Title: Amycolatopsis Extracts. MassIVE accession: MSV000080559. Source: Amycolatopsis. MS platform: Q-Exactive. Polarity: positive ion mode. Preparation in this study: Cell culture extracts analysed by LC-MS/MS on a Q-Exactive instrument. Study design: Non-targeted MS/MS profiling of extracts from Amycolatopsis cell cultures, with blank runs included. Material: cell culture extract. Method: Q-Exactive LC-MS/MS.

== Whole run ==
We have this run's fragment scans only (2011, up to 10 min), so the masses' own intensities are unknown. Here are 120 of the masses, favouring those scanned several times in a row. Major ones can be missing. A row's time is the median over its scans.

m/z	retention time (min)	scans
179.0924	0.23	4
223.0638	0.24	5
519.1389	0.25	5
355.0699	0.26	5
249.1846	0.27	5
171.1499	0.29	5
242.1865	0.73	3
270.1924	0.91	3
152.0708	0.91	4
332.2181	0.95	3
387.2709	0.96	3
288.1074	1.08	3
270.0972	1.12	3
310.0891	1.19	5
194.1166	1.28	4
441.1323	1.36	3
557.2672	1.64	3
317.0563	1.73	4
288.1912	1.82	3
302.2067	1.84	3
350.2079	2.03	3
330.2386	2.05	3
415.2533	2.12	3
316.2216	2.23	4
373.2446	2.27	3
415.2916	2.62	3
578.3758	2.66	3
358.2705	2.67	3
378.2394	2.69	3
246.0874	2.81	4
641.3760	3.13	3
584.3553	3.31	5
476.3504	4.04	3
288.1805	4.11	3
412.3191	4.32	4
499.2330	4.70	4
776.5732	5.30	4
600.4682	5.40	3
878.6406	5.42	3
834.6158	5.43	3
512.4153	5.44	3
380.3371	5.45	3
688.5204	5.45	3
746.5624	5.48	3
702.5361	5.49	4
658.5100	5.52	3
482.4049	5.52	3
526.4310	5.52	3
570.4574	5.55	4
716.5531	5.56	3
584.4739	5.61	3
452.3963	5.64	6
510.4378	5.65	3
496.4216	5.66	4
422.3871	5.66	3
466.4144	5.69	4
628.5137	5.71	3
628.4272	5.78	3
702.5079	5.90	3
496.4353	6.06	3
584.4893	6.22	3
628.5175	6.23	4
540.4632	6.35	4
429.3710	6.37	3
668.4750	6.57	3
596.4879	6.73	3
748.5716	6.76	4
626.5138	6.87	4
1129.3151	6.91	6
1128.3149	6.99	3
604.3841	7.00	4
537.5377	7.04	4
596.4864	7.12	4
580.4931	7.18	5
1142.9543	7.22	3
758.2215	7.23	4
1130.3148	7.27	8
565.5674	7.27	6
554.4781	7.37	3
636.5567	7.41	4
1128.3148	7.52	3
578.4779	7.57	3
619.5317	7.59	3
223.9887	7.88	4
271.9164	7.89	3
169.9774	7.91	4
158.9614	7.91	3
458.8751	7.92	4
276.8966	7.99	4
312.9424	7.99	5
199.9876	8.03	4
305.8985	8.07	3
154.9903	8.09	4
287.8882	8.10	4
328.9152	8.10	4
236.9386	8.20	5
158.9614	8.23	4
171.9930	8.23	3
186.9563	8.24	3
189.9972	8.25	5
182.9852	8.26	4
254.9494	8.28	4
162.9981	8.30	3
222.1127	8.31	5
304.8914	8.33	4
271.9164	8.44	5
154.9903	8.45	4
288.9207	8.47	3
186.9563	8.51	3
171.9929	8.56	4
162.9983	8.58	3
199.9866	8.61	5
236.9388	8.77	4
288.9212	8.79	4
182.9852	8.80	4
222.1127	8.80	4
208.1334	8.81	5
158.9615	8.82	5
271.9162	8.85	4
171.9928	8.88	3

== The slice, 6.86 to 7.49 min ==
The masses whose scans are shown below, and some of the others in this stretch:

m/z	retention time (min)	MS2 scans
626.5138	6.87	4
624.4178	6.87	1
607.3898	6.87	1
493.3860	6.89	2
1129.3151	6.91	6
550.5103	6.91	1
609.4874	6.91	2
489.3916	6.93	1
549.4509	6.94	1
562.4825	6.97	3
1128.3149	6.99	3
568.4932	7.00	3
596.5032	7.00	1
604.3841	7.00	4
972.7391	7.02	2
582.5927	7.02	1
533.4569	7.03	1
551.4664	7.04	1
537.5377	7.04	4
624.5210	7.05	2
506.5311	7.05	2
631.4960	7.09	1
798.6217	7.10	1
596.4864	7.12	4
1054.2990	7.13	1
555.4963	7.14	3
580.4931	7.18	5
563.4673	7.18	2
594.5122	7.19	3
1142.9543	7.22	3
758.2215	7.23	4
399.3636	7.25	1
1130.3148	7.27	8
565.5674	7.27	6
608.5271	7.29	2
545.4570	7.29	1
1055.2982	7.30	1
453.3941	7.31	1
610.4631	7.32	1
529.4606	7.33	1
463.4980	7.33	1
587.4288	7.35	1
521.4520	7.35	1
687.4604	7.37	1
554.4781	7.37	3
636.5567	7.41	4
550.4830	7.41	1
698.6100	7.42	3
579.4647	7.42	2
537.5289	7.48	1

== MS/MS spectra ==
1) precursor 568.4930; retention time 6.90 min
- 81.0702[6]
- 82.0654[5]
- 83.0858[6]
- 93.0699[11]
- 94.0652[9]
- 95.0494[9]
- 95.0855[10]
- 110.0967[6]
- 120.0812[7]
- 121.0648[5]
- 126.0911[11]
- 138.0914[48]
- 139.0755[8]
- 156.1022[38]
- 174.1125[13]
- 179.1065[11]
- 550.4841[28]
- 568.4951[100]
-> The ion is C34H66NO5+. Estimated probability 0.94.
Annotated peaks: 81.0702 C6H9+; 82.0654 C5H8N+; 83.0858 C6H11+; 93.0699 C7H9+; 94.0652 C6H8N+; 95.0494 C6H7O+; 95.0855 C7H11+; 110.0967 C7H12N+; 120.0812 C8H10N+; 121.0648 C8H9O+; 126.0911 C7H12NO+; 138.0914 C8H12NO+; 139.0755 C8H11O2+; 156.1022 C8H14NO2+; 174.1125 C8H16NO3+; 179.1065 C11H15O2+; 550.4841 C34H64NO4+; 568.4951 C34H66NO5+ (precursor)

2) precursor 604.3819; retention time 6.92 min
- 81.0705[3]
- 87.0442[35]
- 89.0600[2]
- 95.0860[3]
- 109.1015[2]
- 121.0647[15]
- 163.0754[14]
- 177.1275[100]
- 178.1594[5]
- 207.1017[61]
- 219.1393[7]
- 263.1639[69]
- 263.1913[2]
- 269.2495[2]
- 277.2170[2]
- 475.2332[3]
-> [M+NH4]+ of C34H50O8, probably Cc1cc(CCC(=O)OCCOCCOCCOC(=O)CCc2cc(C)c(O)c(C(C)(C)C)c2)cc(C(C)(C)C)c1O. Estimated probability 0.84.
Annotated peaks: 87.0442 C4H7O2+; 121.0647 C8H9O+; 163.0754 C10H11O2+; 177.1275 C12H17O+ (*Cc1cc(C)c(O)c(C(C)(C)C)c1); 178.1594 C12H20N+; 207.1017 C12H15O3+; 219.1393 C14H19O2+ (*C(=O)CCc1cc(C)c(O)c(C(C)(C)C)c1); 263.1639 C16H23O3+ (*CCOC(=O)CCc1cc(C)c(O)c(C(C)(C)C)c1)
Candidates for C34H50O8 [M+NH4]+, with the chance of each: Cc1cc(CCC(=O)OCCOCCOCCOC(=O)CCc2cc(C)c(O)c(C(C)(C)C)c2)cc(C(C)(C)C)c1O: 0.84; something else: 0.16

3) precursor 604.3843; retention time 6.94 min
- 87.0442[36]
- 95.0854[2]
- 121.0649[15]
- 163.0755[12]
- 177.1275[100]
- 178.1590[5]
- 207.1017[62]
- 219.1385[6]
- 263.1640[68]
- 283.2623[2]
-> [M+NH4]+ of C34H50O8, probably Cc1cc(CCC(=O)OCCOCCOCCOC(=O)CCc2cc(C)c(O)c(C(C)(C)C)c2)cc(C(C)(C)C)c1O. Estimated probability 0.84.
Annotated peaks: 87.0442 C4H7O2+; 121.0649 C8H9O+; 163.0755 C10H11O2+; 177.1275 C12H17O+ (*Cc1cc(C)c(O)c(C(C)(C)C)c1); 178.1590 C12H20N+; 207.1017 C12H15O3+; 219.1385 C14H19O2+ (*C(=O)CCc1cc(C)c(O)c(C(C)(C)C)c1); 263.1640 C16H23O3+ (*CCOC(=O)CCc1cc(C)c(O)c(C(C)(C)C)c1)
Candidates for C34H50O8 [M+NH4]+, with the chance of each: Cc1cc(CCC(=O)OCCOCCOCCOC(=O)CCc2cc(C)c(O)c(C(C)(C)C)c2)cc(C(C)(C)C)c1O: 0.84; something else: 0.16

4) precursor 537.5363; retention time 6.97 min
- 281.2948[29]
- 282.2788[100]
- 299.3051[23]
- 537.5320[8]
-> Likely N-[2-(hexadecanoylamino)ethyl]hexadecanamide, CCCCCCCCCCCCCCCC(=O)NCCNC(=O)CCCCCCCCCCCCCCC or a close isomer (C34H68N2O2, [M+H]+). Estimated probability 0.73.
Annotated peaks: 281.2948 C18H37N2+; 282.2788 C18H36NO+; 299.3051 C18H39N2O+; 537.5320 C34H69N2O2+ (precursor)

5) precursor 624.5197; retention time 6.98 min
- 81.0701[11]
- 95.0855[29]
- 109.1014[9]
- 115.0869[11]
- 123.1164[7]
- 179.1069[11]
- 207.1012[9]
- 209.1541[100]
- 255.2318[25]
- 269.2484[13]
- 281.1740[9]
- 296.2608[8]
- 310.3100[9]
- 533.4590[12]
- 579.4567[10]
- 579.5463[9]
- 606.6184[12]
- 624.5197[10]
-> Best ion formula, uncertain: C37H70NO6+. Estimated probability 0.67.
Annotated peaks: 81.0701 C6H9+; 95.0855 C7H11+; 109.1014 C8H13+; 123.1164 C9H15+; 179.1069 C11H15O2+; 207.1012 C12H15O3+; 209.1541 C13H21O2+; 255.2318 C16H31O2+; 269.2484 C17H33O2+; 281.1740 C16H25O4+; 310.3100 C20H40NO+; 624.5197 C37H70NO6+ (precursor)

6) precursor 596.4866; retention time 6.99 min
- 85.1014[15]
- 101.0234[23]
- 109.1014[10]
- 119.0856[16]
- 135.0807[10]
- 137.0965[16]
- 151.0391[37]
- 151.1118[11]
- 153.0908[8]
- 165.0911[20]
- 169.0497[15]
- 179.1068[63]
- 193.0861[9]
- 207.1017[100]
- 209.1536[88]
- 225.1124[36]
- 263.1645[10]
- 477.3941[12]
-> C35H66NO6+; most likely C35H62O6 as [M+NH4]+. No structure assigned. Estimated probability 0.91.
Annotated peaks: 85.1014 C6H13+; 101.0234 C4H5O3+; 109.1014 C8H13+; 119.0856 C9H11+; 135.0807 C9H11O+; 137.0965 C9H13O+; 151.0391 C8H7O3+; 151.1118 C10H15O+; 153.0908 C9H13O2+; 165.0911 C10H13O2+; 169.0497 C8H9O4+; 179.1068 C11H15O2+; 193.0861 C11H13O3+; 207.1017 C12H15O3+; 209.1536 C13H21O2+; 225.1124 C12H17O4+; 263.1645 C16H23O3+; 477.3941 C30H53O4+

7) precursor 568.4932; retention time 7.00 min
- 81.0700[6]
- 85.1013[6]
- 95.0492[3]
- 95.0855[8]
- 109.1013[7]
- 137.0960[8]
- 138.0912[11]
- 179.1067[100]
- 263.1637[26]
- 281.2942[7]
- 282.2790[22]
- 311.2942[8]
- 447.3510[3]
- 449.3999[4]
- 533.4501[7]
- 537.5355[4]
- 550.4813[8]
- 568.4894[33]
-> Best ion formula, uncertain: C34H66NO5+. Estimated probability 0.77.
Annotated peaks: 81.0700 C6H9+; 85.1013 C6H13+; 95.0855 C7H11+; 109.1013 C8H13+; 137.0960 C9H13O+; 138.0912 C8H12NO+; 179.1067 C11H15O2+; 263.1637 C16H23O3+; 282.2790 C18H36NO+; 311.2942 C20H39O2+; 550.4813 C34H64NO4+; 568.4894 C34H66NO5+ (precursor)

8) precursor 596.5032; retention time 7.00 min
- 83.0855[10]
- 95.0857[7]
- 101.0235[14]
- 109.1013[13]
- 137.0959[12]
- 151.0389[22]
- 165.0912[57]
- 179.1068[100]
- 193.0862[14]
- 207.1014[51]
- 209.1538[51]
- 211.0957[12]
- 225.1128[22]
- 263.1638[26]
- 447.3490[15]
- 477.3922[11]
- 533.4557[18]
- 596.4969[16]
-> By mass alone: 109.1013 C8H13+, 101.0235 C4H5O3+, 95.0857 C7H11+, 83.0855 C6H11+.

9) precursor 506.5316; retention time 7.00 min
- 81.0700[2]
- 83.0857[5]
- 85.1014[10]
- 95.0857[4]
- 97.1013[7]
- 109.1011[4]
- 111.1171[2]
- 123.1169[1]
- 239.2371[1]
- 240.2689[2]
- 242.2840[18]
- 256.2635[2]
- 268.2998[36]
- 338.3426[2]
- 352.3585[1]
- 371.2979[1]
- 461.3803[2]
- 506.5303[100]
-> C34H68NO+; most likely C34H67NO as [M+H]+. No structure assigned. Estimated probability 0.75.
Annotated peaks: 81.0700 C6H9+; 83.0857 C6H11+; 85.1014 C6H13+; 95.0857 C7H11+; 97.1013 C7H13+; 109.1011 C8H13+; 111.1171 C8H15+; 240.2689 C16H34N+; 242.2840 C16H36N+; 256.2635 C16H34NO+; 268.2998 C18H38N+; 338.3426 C22H44NO+; 506.5303 C34H68NO+ (precursor)
Candidates for C34H67NO [M+H]+, with the chance of each: N-[(Z)-octadec-9-enyl]hexadecanamide, CCCCCCCCC=CCCCCCCCCNC(=O)CCCCCCCCCCCCCCC: 0.28; N-hexadecyloctadec-9-enamide, CCCCCCCCC=CCCCCCCCC(=O)NCCCCCCCCCCCCCCCC: 0.16; something else: 0.56

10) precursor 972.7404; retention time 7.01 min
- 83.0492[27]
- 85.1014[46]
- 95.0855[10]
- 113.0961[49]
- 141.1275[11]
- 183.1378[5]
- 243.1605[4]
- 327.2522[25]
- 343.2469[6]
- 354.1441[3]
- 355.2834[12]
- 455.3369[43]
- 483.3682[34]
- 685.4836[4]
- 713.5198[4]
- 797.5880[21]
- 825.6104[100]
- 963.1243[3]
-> By mass alone: 141.1275 C9H17O+, 95.0855 C7H11+, 85.1014 C6H13+, 83.0492 C5H7O+.

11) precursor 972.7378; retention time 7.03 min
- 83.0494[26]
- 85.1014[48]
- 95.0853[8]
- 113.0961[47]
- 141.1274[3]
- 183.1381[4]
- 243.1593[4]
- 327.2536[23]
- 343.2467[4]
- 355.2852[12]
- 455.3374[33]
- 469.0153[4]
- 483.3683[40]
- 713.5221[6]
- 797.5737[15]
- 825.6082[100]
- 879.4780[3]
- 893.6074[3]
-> By mass alone: 113.0961 C7H13O+, 95.0853 C7H11+, 85.1014 C6H13+, 83.0494 C5H7O+.

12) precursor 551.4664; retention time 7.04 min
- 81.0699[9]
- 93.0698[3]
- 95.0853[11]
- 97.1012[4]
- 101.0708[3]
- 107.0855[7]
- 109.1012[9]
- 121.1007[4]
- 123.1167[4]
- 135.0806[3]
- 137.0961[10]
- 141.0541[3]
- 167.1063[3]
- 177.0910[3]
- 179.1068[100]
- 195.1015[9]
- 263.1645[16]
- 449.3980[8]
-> Best ion formula, uncertain: C34H63O5+. This ion alone may not settle the call. Estimated probability 0.73.
Annotated peaks: 81.0699 C6H9+; 95.0853 C7H11+; 107.0855 C8H11+; 109.1012 C8H13+; 121.1007 C9H13+; 137.0961 C9H13O+; 179.1068 C11H15O2+; 195.1015 C11H15O3+; 263.1645 C16H23O3+; 449.3980 C29H53O3+

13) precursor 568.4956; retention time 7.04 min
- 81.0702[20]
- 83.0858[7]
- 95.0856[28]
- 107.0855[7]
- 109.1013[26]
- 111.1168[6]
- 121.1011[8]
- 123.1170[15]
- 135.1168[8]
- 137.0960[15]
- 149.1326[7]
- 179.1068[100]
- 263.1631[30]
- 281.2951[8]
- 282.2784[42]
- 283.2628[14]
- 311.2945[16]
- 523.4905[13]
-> Best ion formula, uncertain: C34H66NO5+. Estimated probability 0.77.
Annotated peaks: 81.0702 C6H9+; 83.0858 C6H11+; 95.0856 C7H11+; 107.0855 C8H11+; 109.1013 C8H13+; 111.1168 C8H15+; 121.1011 C9H13+; 123.1170 C9H15+; 135.1168 C10H15+; 137.0960 C9H13O+; 149.1326 C11H17+; 179.1068 C11H15O2+; 263.1631 C16H23O3+; 282.2784 C18H36NO+; 283.2628 C18H35O2+; 311.2945 C20H39O2+

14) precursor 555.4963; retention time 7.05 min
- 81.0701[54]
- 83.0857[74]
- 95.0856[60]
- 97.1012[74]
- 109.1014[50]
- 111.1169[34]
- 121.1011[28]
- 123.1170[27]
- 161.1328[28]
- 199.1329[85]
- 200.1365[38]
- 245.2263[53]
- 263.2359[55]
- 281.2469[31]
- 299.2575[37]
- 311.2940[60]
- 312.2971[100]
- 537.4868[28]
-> C34H67O5+; most likely C34H66O5 as [M+H]+. No structure assigned. Estimated probability 0.79.
Annotated peaks: 81.0701 C6H9+; 83.0857 C6H11+; 95.0856 C7H11+; 97.1012 C7H13+; 109.1014 C8H13+; 111.1169 C8H15+; 121.1011 C9H13+; 123.1170 C9H15+; 161.1328 C12H17+; 199.1329 C11H19O3+; 245.2263 C18H29+; 263.2359 C18H31O+; 281.2469 C18H33O2+; 299.2575 C18H35O3+; 311.2940 C20H39O2+; 537.4868 C34H65O4+

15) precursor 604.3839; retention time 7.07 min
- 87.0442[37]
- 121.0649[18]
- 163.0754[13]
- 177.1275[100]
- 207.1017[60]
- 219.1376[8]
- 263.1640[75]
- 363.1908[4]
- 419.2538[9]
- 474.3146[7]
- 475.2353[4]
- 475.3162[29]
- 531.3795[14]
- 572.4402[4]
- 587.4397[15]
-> The ion is C34H54NO8+. Estimated probability 0.98.
Annotated peaks: 87.0442 C4H7O2+; 121.0649 C8H9O+; 163.0754 C10H11O2+; 177.1275 C12H17O+; 207.1017 C12H15O3+; 219.1376 C14H19O2+; 263.1640 C16H23O3+; 475.2353 C26H35O8+

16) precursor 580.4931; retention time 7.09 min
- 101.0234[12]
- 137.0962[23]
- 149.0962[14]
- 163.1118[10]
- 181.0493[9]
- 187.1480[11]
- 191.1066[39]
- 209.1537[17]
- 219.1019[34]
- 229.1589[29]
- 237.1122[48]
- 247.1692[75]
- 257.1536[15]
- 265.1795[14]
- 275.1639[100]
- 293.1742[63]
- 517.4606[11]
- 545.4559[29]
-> C35H66NO5+; most likely C35H62O5 as [M+NH4]+. No structure assigned. Estimated probability 0.99.
Annotated peaks: 101.0234 C4H5O3+; 137.0962 C9H13O+; 149.0962 C10H13O+; 163.1118 C11H15O+; 181.0493 C9H9O4+; 187.1480 C14H19+; 191.1066 C12H15O2+; 209.1537 C13H21O2+; 219.1019 C13H15O3+; 229.1589 C16H21O+; 237.1122 C13H17O4+; 247.1692 C16H23O2+; 257.1536 C17H21O2+; 265.1795 C16H25O3+; 275.1639 C17H23O3+; 293.1742 C17H25O4+; 517.4606 C34H61O3+; 545.4559 C35H61O4+

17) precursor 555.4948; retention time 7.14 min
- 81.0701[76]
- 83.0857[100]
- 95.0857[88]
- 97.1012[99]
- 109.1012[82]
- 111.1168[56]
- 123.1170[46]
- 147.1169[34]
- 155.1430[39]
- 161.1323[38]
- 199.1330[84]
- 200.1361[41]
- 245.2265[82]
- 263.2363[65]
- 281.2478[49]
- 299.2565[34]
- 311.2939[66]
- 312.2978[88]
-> C34H67O5+; most likely C34H66O5 as [M+H]+. No structure assigned. Estimated probability 0.79.
Annotated peaks: 81.0701 C6H9+; 83.0857 C6H11+; 95.0857 C7H11+; 97.1012 C7H13+; 109.1012 C8H13+; 111.1168 C8H15+; 123.1170 C9H15+; 147.1169 C11H15+; 155.1430 C10H19O+; 161.1323 C12H17+; 199.1330 C11H19O3+; 245.2265 C18H29+; 263.2363 C18H31O+; 281.2478 C18H33O2+; 311.2939 C20H39O2+

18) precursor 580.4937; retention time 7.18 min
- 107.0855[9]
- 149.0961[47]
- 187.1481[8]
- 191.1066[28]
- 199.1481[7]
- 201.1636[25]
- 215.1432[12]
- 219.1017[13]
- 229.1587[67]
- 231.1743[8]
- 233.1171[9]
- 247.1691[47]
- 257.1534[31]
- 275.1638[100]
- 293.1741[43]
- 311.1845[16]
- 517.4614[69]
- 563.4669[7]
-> C35H66NO5+; most likely C35H62O5 as [M+NH4]+. No structure assigned. Estimated probability 0.98.
Annotated peaks: 107.0855 C8H11+; 149.0961 C10H13O+; 187.1481 C14H19+; 191.1066 C12H15O2+; 199.1481 C15H19+; 201.1636 C15H21+; 215.1432 C15H19O+; 219.1017 C13H15O3+; 229.1587 C16H21O+; 231.1743 C16H23O+; 233.1171 C14H17O3+; 247.1691 C16H23O2+; 257.1534 C17H21O2+; 275.1638 C17H23O3+; 293.1741 C17H25O4+; 311.1845 C17H27O5+; 517.4614 C34H61O3+; 563.4669 C35H63O5+

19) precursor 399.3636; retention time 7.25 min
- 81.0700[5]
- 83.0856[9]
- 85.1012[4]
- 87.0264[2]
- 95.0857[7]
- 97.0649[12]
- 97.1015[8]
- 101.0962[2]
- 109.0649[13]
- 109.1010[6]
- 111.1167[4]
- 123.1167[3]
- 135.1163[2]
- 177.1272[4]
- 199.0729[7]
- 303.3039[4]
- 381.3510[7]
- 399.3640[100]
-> The ion is C28H47O+. Estimated probability 1.00.
Annotated peaks: 81.0700 C6H9+; 83.0856 C6H11+; 85.1012 C6H13+; 95.0857 C7H11+; 97.0649 C6H9O+; 97.1015 C7H13+; 101.0962 C6H13O+; 109.0649 C7H9O+; 109.1010 C8H13+; 111.1167 C8H15+; 123.1167 C9H15+; 135.1163 C10H15+; 177.1272 C12H17O+; 303.3039 C22H39+; 381.3510 C28H45+; 399.3640 C28H47O+ (precursor)

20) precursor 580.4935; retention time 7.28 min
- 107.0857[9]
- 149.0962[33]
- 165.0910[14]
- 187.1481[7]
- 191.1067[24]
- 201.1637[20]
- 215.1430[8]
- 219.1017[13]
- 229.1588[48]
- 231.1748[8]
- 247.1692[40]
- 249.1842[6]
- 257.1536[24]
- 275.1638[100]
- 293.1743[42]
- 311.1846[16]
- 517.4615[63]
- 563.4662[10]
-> C35H66NO5+; most likely C35H62O5 as [M+NH4]+. No structure assigned. Estimated probability 0.98.
Annotated peaks: 107.0857 C8H11+; 149.0962 C10H13O+; 165.0910 C10H13O2+; 187.1481 C14H19+; 191.1067 C12H15O2+; 201.1637 C15H21+; 215.1430 C15H19O+; 219.1017 C13H15O3+; 229.1588 C16H21O+; 231.1748 C16H23O+; 247.1692 C16H23O2+; 249.1842 C16H25O2+; 257.1536 C17H21O2+; 275.1638 C17H23O3+; 293.1743 C17H25O4+; 311.1846 C17H27O5+; 517.4615 C34H61O3+; 563.4662 C35H63O5+

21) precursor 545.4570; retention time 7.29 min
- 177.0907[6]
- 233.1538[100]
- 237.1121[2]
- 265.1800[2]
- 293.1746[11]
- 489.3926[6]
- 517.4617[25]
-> The ion is C35H61O4+. Estimated probability 0.99.
Annotated peaks: 177.0907 C11H13O2+; 233.1538 C15H21O2+; 293.1746 C17H25O4+; 489.3926 C31H53O4+; 517.4617 C34H61O3+

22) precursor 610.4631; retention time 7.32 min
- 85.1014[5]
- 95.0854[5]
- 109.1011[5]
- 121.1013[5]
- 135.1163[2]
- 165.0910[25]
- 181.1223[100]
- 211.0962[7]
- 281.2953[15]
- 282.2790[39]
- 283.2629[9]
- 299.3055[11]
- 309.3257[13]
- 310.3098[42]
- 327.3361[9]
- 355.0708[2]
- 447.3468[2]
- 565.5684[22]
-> By mass alone: 121.1013 C9H13+, 95.0854 C7H11+.

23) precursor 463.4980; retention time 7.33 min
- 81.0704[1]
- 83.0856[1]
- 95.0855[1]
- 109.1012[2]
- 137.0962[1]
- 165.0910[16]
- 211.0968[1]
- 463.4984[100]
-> By mass alone: 137.0962 C9H13O+, 109.1012 C8H13+, 95.0855 C7H11+.

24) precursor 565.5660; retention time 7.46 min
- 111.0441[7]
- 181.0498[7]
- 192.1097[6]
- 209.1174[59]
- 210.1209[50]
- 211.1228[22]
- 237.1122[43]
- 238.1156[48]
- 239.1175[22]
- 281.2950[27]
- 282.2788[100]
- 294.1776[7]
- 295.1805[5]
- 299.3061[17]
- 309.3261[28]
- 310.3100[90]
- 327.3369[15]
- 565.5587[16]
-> Tentatively N-[2-(hexadecanoylamino)ethyl]octadecanamide, CCCCCCCCCCCCCCCCCC(=O)NCCNC(=O)CCCCCCCCCCCCCCC or a related isomer (C36H72N2O2, [M+H]+). Estimated probability 0.55.
Annotated peaks: 111.0441 C6H7O2+; 281.2950 C18H37N2+; 282.2788 C18H36NO+; 299.3061 C18H39N2O+; 309.3261 C20H41N2+; 310.3100 C20H40NO+; 327.3369 C20H43N2O+

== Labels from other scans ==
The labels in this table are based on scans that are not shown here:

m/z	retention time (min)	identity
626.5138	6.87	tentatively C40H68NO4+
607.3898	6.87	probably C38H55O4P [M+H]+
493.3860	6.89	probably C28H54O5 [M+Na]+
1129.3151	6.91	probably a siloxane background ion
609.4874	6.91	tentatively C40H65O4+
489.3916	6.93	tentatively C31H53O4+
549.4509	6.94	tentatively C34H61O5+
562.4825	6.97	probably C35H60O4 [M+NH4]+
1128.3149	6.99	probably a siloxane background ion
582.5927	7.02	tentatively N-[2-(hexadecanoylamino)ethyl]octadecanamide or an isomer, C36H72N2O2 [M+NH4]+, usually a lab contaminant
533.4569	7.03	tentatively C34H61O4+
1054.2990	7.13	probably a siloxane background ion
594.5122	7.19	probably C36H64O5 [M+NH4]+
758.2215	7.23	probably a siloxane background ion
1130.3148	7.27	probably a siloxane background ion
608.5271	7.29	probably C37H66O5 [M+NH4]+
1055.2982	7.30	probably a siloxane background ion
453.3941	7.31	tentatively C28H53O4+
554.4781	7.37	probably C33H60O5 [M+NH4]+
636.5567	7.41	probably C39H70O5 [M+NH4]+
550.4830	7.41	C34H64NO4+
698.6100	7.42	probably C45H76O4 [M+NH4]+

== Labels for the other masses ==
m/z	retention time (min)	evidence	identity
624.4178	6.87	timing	probably [M+NH4]+ of the molecule that gives 607.3898 (C38H55O4P)
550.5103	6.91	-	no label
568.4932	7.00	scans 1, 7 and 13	C34H66NO5+
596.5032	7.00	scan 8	no label
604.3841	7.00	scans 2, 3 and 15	likely Cc1cc(CCC(=O)OCCOCCOCCOC(=O)CCc2cc(C)c(O)c(C(C)(C)C)c2)cc(C(C)(C)C)c1O, C34H50O8 [M+NH4]+, usually a lab contaminant
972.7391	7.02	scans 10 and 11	no label
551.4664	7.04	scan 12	tentatively C34H63O5+
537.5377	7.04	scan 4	likely N-[2-(hexadecanoylamino)ethyl]hexadecanamide or an isomer, C34H68N2O2 [M+H]+, usually a lab contaminant
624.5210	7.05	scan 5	tentatively C37H70NO6+
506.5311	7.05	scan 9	probably C34H67NO [M+H]+
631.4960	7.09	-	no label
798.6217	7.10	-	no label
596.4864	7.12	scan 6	probably C35H62O6 [M+NH4]+
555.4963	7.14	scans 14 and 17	probably C34H66O5 [M+H]+
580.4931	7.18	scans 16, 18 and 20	probably C35H62O5 [M+NH4]+
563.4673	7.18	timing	probably [M+H]+ of the molecule that gives 580.4931 (C35H62O5)
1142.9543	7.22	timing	probably [2M+NH4]+ of the molecule that gives 580.4931 (C35H62O5)
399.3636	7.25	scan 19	C28H47O+
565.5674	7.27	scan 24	tentatively N-[2-(hexadecanoylamino)ethyl]octadecanamide or an isomer, C36H72N2O2 [M+H]+, usually a lab contaminant
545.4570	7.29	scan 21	C35H61O4+
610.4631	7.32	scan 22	no label
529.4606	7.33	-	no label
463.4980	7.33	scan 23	no label
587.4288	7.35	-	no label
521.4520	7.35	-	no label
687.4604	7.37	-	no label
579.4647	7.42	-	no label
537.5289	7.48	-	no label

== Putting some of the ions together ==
- At 6.87 min, 2 masses probably come from one molecule, C38H55O4P: 607.3898 [M+H]+ and 624.4178 [M+NH4]+.
- At 7.18 min, 3 masses probably come from one molecule, C35H62O5: 580.4931 [M+NH4]+, 563.4673 [M+H]+ and 1142.9543 [2M+NH4]+.